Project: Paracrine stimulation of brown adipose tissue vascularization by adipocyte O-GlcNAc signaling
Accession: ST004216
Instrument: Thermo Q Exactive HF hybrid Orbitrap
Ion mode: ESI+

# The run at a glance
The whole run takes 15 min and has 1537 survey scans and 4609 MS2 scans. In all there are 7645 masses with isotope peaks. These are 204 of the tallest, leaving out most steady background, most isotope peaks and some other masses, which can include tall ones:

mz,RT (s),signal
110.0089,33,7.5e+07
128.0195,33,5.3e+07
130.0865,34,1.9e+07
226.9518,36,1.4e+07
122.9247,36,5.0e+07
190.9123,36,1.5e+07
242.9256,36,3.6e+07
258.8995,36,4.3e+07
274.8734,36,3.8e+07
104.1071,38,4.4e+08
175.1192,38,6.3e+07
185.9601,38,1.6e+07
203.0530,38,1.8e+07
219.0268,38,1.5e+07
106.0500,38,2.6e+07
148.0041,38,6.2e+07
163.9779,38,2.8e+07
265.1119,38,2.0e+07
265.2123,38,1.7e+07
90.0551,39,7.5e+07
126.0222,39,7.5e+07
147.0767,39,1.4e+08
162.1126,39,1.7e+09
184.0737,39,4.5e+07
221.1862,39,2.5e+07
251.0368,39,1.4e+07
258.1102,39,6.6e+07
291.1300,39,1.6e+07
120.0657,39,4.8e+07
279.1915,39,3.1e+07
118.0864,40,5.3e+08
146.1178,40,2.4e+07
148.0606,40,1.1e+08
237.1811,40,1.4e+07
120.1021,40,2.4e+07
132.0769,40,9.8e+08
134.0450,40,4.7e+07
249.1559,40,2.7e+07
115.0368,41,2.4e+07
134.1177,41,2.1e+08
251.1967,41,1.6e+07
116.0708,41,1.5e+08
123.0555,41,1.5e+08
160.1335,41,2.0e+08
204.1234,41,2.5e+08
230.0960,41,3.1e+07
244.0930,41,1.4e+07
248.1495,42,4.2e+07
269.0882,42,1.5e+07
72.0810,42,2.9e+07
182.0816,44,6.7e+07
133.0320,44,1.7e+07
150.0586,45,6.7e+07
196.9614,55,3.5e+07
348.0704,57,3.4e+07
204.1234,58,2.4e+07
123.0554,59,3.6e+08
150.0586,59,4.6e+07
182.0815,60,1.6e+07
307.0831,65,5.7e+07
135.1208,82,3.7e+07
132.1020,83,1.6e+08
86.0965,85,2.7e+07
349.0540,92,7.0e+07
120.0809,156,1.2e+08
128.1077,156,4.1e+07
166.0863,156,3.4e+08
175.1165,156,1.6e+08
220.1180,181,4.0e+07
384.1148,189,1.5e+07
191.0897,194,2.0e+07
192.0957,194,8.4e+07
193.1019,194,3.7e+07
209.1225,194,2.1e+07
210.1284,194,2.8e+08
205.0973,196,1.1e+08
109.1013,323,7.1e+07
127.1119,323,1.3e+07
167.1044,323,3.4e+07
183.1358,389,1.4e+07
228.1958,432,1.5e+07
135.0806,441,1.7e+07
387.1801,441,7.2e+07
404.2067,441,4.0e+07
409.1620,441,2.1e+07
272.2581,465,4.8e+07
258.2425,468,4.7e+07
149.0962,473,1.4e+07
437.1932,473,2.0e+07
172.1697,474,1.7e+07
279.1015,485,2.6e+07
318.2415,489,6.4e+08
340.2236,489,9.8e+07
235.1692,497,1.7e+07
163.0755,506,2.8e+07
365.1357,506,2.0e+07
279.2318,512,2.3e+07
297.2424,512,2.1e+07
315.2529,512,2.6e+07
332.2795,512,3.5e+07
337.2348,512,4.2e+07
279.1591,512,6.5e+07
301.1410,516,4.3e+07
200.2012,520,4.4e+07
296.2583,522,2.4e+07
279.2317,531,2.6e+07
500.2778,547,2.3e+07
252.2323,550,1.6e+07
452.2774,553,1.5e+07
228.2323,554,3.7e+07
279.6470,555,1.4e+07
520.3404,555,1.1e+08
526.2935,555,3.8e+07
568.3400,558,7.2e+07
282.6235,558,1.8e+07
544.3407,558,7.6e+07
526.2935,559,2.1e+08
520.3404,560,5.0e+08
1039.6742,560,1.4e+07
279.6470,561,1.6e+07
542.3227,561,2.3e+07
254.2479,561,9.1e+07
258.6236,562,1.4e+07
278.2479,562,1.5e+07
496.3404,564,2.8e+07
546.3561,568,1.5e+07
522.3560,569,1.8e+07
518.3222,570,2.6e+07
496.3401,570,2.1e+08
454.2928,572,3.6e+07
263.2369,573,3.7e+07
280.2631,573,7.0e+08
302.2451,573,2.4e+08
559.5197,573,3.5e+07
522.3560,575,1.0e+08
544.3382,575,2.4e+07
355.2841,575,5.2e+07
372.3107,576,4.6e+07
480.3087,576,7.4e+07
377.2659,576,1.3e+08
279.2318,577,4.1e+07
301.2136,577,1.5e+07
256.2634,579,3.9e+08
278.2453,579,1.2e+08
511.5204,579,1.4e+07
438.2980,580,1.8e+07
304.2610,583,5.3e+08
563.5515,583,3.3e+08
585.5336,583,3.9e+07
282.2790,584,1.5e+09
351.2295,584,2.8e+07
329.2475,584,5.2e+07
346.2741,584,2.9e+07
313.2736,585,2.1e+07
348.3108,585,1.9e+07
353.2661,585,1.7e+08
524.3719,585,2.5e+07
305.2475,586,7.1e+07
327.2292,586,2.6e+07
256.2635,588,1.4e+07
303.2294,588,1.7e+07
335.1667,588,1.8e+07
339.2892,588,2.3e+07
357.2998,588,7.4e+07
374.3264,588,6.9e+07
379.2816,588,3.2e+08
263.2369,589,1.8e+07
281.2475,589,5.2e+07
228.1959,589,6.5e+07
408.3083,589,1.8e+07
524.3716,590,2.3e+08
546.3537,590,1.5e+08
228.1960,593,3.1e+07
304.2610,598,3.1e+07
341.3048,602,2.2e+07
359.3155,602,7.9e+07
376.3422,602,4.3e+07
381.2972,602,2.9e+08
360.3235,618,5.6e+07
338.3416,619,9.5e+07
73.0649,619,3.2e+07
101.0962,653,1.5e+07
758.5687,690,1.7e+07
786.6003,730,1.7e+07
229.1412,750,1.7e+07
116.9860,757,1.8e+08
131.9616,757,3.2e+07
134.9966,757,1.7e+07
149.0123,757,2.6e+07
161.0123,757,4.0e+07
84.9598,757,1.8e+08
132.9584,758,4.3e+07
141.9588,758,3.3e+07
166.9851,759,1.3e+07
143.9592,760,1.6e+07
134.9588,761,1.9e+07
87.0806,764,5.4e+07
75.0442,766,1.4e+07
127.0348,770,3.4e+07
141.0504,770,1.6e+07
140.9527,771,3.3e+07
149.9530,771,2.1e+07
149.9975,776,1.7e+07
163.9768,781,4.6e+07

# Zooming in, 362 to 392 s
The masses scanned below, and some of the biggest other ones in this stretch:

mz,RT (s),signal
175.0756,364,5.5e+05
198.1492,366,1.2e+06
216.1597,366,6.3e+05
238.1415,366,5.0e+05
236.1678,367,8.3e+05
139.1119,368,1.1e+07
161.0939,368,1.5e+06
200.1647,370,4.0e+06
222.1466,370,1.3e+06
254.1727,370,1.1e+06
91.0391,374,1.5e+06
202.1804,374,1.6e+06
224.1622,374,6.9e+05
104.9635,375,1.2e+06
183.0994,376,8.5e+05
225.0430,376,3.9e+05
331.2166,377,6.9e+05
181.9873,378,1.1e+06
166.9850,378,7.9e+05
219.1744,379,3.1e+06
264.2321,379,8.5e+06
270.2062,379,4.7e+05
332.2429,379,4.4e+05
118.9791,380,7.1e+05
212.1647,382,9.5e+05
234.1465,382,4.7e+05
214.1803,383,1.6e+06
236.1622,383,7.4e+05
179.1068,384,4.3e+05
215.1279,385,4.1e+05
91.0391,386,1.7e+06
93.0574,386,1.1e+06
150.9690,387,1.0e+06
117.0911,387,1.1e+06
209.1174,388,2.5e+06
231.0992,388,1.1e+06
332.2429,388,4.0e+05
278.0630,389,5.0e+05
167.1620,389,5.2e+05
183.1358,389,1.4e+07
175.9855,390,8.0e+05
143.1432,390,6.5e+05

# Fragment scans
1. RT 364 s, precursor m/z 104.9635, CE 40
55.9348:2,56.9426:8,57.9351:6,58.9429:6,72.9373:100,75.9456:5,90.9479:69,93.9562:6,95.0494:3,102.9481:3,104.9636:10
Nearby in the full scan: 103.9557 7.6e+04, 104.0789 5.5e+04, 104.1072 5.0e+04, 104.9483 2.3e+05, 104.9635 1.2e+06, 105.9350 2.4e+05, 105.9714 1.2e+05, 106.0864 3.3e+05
Likely inorganic or metal-containing ion. Confidence 0.80.

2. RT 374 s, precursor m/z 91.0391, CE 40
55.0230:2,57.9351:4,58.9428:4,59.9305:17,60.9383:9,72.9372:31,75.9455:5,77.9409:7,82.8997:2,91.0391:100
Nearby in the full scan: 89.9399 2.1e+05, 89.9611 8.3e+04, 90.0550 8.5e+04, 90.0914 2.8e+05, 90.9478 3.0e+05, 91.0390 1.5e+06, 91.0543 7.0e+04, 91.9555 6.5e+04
Ion C3H7O3+, likely [M+H]+ of C3H6O3; structure open.

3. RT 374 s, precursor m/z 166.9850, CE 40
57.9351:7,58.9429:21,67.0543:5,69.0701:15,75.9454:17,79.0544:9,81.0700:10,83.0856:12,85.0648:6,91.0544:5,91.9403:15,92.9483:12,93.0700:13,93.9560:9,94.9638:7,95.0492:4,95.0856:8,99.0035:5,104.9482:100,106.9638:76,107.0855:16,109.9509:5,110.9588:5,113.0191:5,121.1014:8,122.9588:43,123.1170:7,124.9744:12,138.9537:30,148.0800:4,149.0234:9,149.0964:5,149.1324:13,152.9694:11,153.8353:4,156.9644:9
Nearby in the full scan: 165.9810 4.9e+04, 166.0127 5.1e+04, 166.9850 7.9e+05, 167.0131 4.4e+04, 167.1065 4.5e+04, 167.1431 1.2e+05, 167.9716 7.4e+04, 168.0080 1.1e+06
Likely inorganic or metal-containing ion. Confidence 0.80.

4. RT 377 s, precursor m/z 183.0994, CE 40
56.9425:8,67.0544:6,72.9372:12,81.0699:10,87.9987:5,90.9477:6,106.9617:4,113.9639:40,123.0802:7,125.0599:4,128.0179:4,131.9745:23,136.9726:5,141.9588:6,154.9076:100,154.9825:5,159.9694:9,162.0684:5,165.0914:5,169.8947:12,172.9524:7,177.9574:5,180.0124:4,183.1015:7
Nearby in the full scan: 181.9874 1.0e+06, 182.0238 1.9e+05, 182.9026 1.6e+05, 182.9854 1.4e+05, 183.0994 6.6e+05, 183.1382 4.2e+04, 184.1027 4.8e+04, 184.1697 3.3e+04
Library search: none. No formula scored well.

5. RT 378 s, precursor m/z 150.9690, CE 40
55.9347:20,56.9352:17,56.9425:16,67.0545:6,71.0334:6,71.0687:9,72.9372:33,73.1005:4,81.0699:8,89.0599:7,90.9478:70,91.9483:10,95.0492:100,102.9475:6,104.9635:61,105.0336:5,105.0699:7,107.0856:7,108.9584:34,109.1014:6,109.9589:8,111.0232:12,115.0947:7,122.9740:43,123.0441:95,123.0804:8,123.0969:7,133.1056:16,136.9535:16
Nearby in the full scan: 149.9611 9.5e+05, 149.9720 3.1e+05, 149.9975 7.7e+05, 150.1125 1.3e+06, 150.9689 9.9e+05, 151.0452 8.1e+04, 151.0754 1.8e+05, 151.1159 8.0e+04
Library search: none. No formula scored well. Precursor loses CO to 122.9740, C2H2O to 108.9584, CH2O2 to 104.9635, C2H4O2 to 90.9478.

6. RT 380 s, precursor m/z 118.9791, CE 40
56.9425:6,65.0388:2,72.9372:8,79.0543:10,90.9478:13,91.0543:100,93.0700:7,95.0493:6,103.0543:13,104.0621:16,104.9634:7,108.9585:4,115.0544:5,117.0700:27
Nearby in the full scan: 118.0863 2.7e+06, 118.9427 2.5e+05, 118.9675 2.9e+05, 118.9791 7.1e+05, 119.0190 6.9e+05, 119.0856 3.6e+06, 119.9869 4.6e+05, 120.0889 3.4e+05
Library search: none. No formula scored well. The spectrum may be mixed.

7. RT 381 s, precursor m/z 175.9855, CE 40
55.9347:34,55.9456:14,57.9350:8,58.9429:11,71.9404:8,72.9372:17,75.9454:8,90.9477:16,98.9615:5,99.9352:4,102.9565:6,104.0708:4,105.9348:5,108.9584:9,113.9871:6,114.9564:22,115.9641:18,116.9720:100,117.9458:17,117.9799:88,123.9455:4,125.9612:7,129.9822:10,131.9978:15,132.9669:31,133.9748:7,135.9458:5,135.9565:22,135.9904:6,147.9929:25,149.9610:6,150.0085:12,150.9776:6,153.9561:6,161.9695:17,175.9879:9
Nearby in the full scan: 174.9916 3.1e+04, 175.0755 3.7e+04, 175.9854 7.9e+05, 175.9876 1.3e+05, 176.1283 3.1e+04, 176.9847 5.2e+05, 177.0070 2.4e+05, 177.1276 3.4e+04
Likely inorganic or metal-containing ion. Confidence 0.80.

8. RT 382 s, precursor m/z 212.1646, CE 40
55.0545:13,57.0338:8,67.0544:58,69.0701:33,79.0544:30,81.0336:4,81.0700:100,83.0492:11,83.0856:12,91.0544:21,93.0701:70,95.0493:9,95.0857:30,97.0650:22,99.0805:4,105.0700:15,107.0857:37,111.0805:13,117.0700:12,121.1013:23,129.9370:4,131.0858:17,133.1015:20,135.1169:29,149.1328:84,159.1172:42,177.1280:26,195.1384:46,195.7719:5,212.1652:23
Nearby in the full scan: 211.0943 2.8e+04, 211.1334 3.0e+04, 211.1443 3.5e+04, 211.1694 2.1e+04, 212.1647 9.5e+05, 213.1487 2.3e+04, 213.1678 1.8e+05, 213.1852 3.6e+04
The ion is C12H22NO2+. Confidence 1.00.
Peak assignments: 55.0545 = C4H7+; 57.0338 = C3H5O+; 67.0544 = C5H7+; 69.0701 = C5H9+; 79.0544 = C6H7+; 81.0336 = C5H5O+; 81.0700 = C6H9+; 83.0492 = C5H7O+; 83.0856 = C6H11+; 91.0544 = C7H7+; 93.0701 = C7H9+; 95.0493 = C6H7O+; 95.0857 = C7H11+; 97.0650 = C6H9O+; 99.0805 = C6H11O+; 105.0700 = C8H9+; 107.0857 = C8H11+; 111.0805 = C7H11O+; 117.0700 = C9H9+; 121.1013 = C9H13+ loss of C3H9NO2; 131.0858 = C10H11+; 133.1015 = C10H13+; 135.1169 = C10H15+ loss of C2H7NO2; 149.1328 = C11H17+ loss of CH5NO2; 159.1172 = C12H15+ loss of 2 H2O + NH3; 177.1280 = C12H17O+ loss of H2O + NH3; 195.1384 = C12H19O2+ loss of NH3; 212.1652 = precursor

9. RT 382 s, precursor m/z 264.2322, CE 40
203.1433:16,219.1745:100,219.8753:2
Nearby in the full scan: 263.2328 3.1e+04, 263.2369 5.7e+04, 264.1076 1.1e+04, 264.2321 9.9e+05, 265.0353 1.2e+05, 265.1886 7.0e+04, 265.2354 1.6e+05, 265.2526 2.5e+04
The ion is C17H30NO+. Confidence 1.00. Likely class: Benzene and substituted derivatives.
Peak assignments: 219.1745 = C15H23O+ loss of C2H7N

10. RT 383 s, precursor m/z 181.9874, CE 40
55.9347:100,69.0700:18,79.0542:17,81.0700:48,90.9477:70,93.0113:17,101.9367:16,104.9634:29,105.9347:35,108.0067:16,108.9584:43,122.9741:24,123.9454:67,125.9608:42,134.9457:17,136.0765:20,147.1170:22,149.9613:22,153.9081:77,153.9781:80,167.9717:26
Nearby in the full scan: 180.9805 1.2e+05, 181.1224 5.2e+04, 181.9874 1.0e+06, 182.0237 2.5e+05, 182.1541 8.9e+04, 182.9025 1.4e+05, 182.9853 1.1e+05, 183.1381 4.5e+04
Likely inorganic or metal-containing ion. Confidence 0.80.

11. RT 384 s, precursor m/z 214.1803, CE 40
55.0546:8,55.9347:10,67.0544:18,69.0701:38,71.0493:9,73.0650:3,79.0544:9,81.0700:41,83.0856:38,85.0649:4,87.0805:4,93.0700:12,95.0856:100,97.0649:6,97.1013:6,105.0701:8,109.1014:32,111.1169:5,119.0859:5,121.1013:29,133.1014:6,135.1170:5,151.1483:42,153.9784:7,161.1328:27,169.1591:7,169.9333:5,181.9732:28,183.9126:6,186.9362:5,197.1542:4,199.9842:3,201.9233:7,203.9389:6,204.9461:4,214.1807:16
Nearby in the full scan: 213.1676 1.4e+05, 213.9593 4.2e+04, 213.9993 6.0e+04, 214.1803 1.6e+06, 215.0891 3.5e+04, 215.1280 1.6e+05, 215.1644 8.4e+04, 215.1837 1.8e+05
The ion is C12H24NO2+. Confidence 0.98.
Peak assignments: 55.0546 = C4H7+; 67.0544 = C5H7+; 69.0701 = C5H9+; 71.0493 = C4H7O+; 79.0544 = C6H7+; 81.0700 = C6H9+; 83.0856 = C6H11+; 85.0649 = C5H9O+; 87.0805 = C5H11O+; 93.0700 = C7H9+; 95.0856 = C7H11+; 97.0649 = C6H9O+; 97.1013 = C7H13+; 105.0701 = C8H9+; 109.1014 = C8H13+; 111.1169 = C8H15+; 119.0859 = C9H11+; 121.1013 = C9H13+; 133.1014 = C10H13+; 135.1170 = C10H15+; 151.1483 = C11H19+ loss of CH5NO2; 161.1328 = C12H17+ loss of 2 H2O + NH3; 169.1591 = C11H21O+ loss of CH3NO; 197.1542 = C12H21O2+ loss of NH3; 214.1807 = precursor

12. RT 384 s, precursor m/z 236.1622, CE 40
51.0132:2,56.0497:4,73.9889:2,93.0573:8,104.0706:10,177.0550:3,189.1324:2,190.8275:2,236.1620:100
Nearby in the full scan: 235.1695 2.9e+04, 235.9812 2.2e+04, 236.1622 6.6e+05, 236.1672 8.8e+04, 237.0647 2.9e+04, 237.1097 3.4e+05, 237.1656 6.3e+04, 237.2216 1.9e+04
The ion is C12H23NNaO2+. Another ion of the same compound would help confirm this. Confidence 0.96.
Peak assignments: 56.0497 = C3H6N+; 93.0573 = C6H7N+•; 104.0706 = C4H10NO2+; 236.1620 = precursor

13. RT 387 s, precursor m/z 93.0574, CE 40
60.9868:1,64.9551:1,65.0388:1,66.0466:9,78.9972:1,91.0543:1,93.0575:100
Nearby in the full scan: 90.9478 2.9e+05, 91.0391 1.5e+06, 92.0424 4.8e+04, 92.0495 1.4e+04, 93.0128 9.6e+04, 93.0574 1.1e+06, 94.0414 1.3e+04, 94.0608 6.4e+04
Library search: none. No formula scored well. Precursor loses HCN to 66.0466.

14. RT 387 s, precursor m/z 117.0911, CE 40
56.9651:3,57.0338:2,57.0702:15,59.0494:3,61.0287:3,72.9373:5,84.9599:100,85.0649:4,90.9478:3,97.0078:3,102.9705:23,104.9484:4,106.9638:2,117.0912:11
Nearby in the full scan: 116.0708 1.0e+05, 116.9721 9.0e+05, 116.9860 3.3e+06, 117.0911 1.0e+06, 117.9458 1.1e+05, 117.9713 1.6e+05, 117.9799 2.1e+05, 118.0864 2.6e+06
Ion formula probably C6H13O2+. Some main peaks are unassigned, so the spectrum may be mixed. The spectrum may be mixed.

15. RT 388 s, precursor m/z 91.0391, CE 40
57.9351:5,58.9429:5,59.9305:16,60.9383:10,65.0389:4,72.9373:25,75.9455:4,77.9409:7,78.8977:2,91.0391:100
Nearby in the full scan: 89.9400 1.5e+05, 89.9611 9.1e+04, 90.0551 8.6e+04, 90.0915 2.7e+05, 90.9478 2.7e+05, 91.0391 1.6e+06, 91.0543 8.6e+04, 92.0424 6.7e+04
Ion C3H7O3+, likely [M+H]+ of C3H6O3; structure open.

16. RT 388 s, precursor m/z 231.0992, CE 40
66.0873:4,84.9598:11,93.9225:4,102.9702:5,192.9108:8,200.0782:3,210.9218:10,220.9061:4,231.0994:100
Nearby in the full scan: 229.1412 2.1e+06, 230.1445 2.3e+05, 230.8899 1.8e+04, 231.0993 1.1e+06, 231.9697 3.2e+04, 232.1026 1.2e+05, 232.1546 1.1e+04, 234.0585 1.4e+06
The ion is C12H16NaO3+. Another ion of the same compound would help confirm this.

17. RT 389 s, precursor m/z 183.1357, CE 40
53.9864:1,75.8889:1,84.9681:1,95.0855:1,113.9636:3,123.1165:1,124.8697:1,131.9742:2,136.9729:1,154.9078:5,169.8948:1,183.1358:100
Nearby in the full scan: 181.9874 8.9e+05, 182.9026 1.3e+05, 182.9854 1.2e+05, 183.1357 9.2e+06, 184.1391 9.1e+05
Likely inorganic or metal-containing ion. Confidence 0.80.

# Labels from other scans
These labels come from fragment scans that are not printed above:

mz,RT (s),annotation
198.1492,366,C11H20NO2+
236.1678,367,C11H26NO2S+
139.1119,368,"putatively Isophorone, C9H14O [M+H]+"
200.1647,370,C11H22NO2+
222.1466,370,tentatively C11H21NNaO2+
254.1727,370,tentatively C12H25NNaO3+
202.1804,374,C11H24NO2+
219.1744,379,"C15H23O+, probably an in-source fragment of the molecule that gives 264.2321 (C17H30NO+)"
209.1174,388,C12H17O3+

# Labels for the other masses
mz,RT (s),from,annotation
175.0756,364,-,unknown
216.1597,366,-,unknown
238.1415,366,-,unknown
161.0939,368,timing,probably [M+Na]+ of the molecule that gives 139.1119 (putatively Isophorone)
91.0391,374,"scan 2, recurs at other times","probably C3H6O3 [M+H]+ (perhaps background, or a peak's tail)"
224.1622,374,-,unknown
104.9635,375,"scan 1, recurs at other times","probably an inorganic or metal-containing ion (perhaps background, or a peak's tail)"
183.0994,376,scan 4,unknown
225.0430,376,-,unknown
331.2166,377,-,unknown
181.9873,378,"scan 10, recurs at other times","probably an inorganic or metal-containing ion (perhaps background, or a peak's tail)"
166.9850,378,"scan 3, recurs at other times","probably an inorganic or metal-containing ion (perhaps background, or a peak's tail)"
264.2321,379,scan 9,C17H30NO+
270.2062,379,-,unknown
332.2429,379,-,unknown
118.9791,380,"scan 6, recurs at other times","unknown (perhaps background, or a peak's tail)"
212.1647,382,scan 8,C12H22NO2+
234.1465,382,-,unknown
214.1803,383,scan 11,C12H24NO2+
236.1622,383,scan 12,probably C12H23NNaO2+
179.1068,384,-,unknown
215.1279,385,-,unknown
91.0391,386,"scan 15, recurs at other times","probably C3H6O3 [M+H]+ (perhaps background, or a peak's tail)"
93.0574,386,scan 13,unknown
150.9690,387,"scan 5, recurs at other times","unknown (perhaps background, or a peak's tail)"
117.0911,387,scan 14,tentatively C6H13O2+ (the spectrum may be mixed)
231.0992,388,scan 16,probably C12H16NaO3+
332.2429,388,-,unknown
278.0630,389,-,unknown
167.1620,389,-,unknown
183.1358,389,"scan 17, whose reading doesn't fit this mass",unknown
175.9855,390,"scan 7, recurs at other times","probably an inorganic or metal-containing ion (perhaps background, or a peak's tail)"
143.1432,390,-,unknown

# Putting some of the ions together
- At 368 s, 2 masses probably come from one molecule, putatively Isophorone (C9H14O): 139.1119 [M+H]+ and 161.0939 [M+Na]+.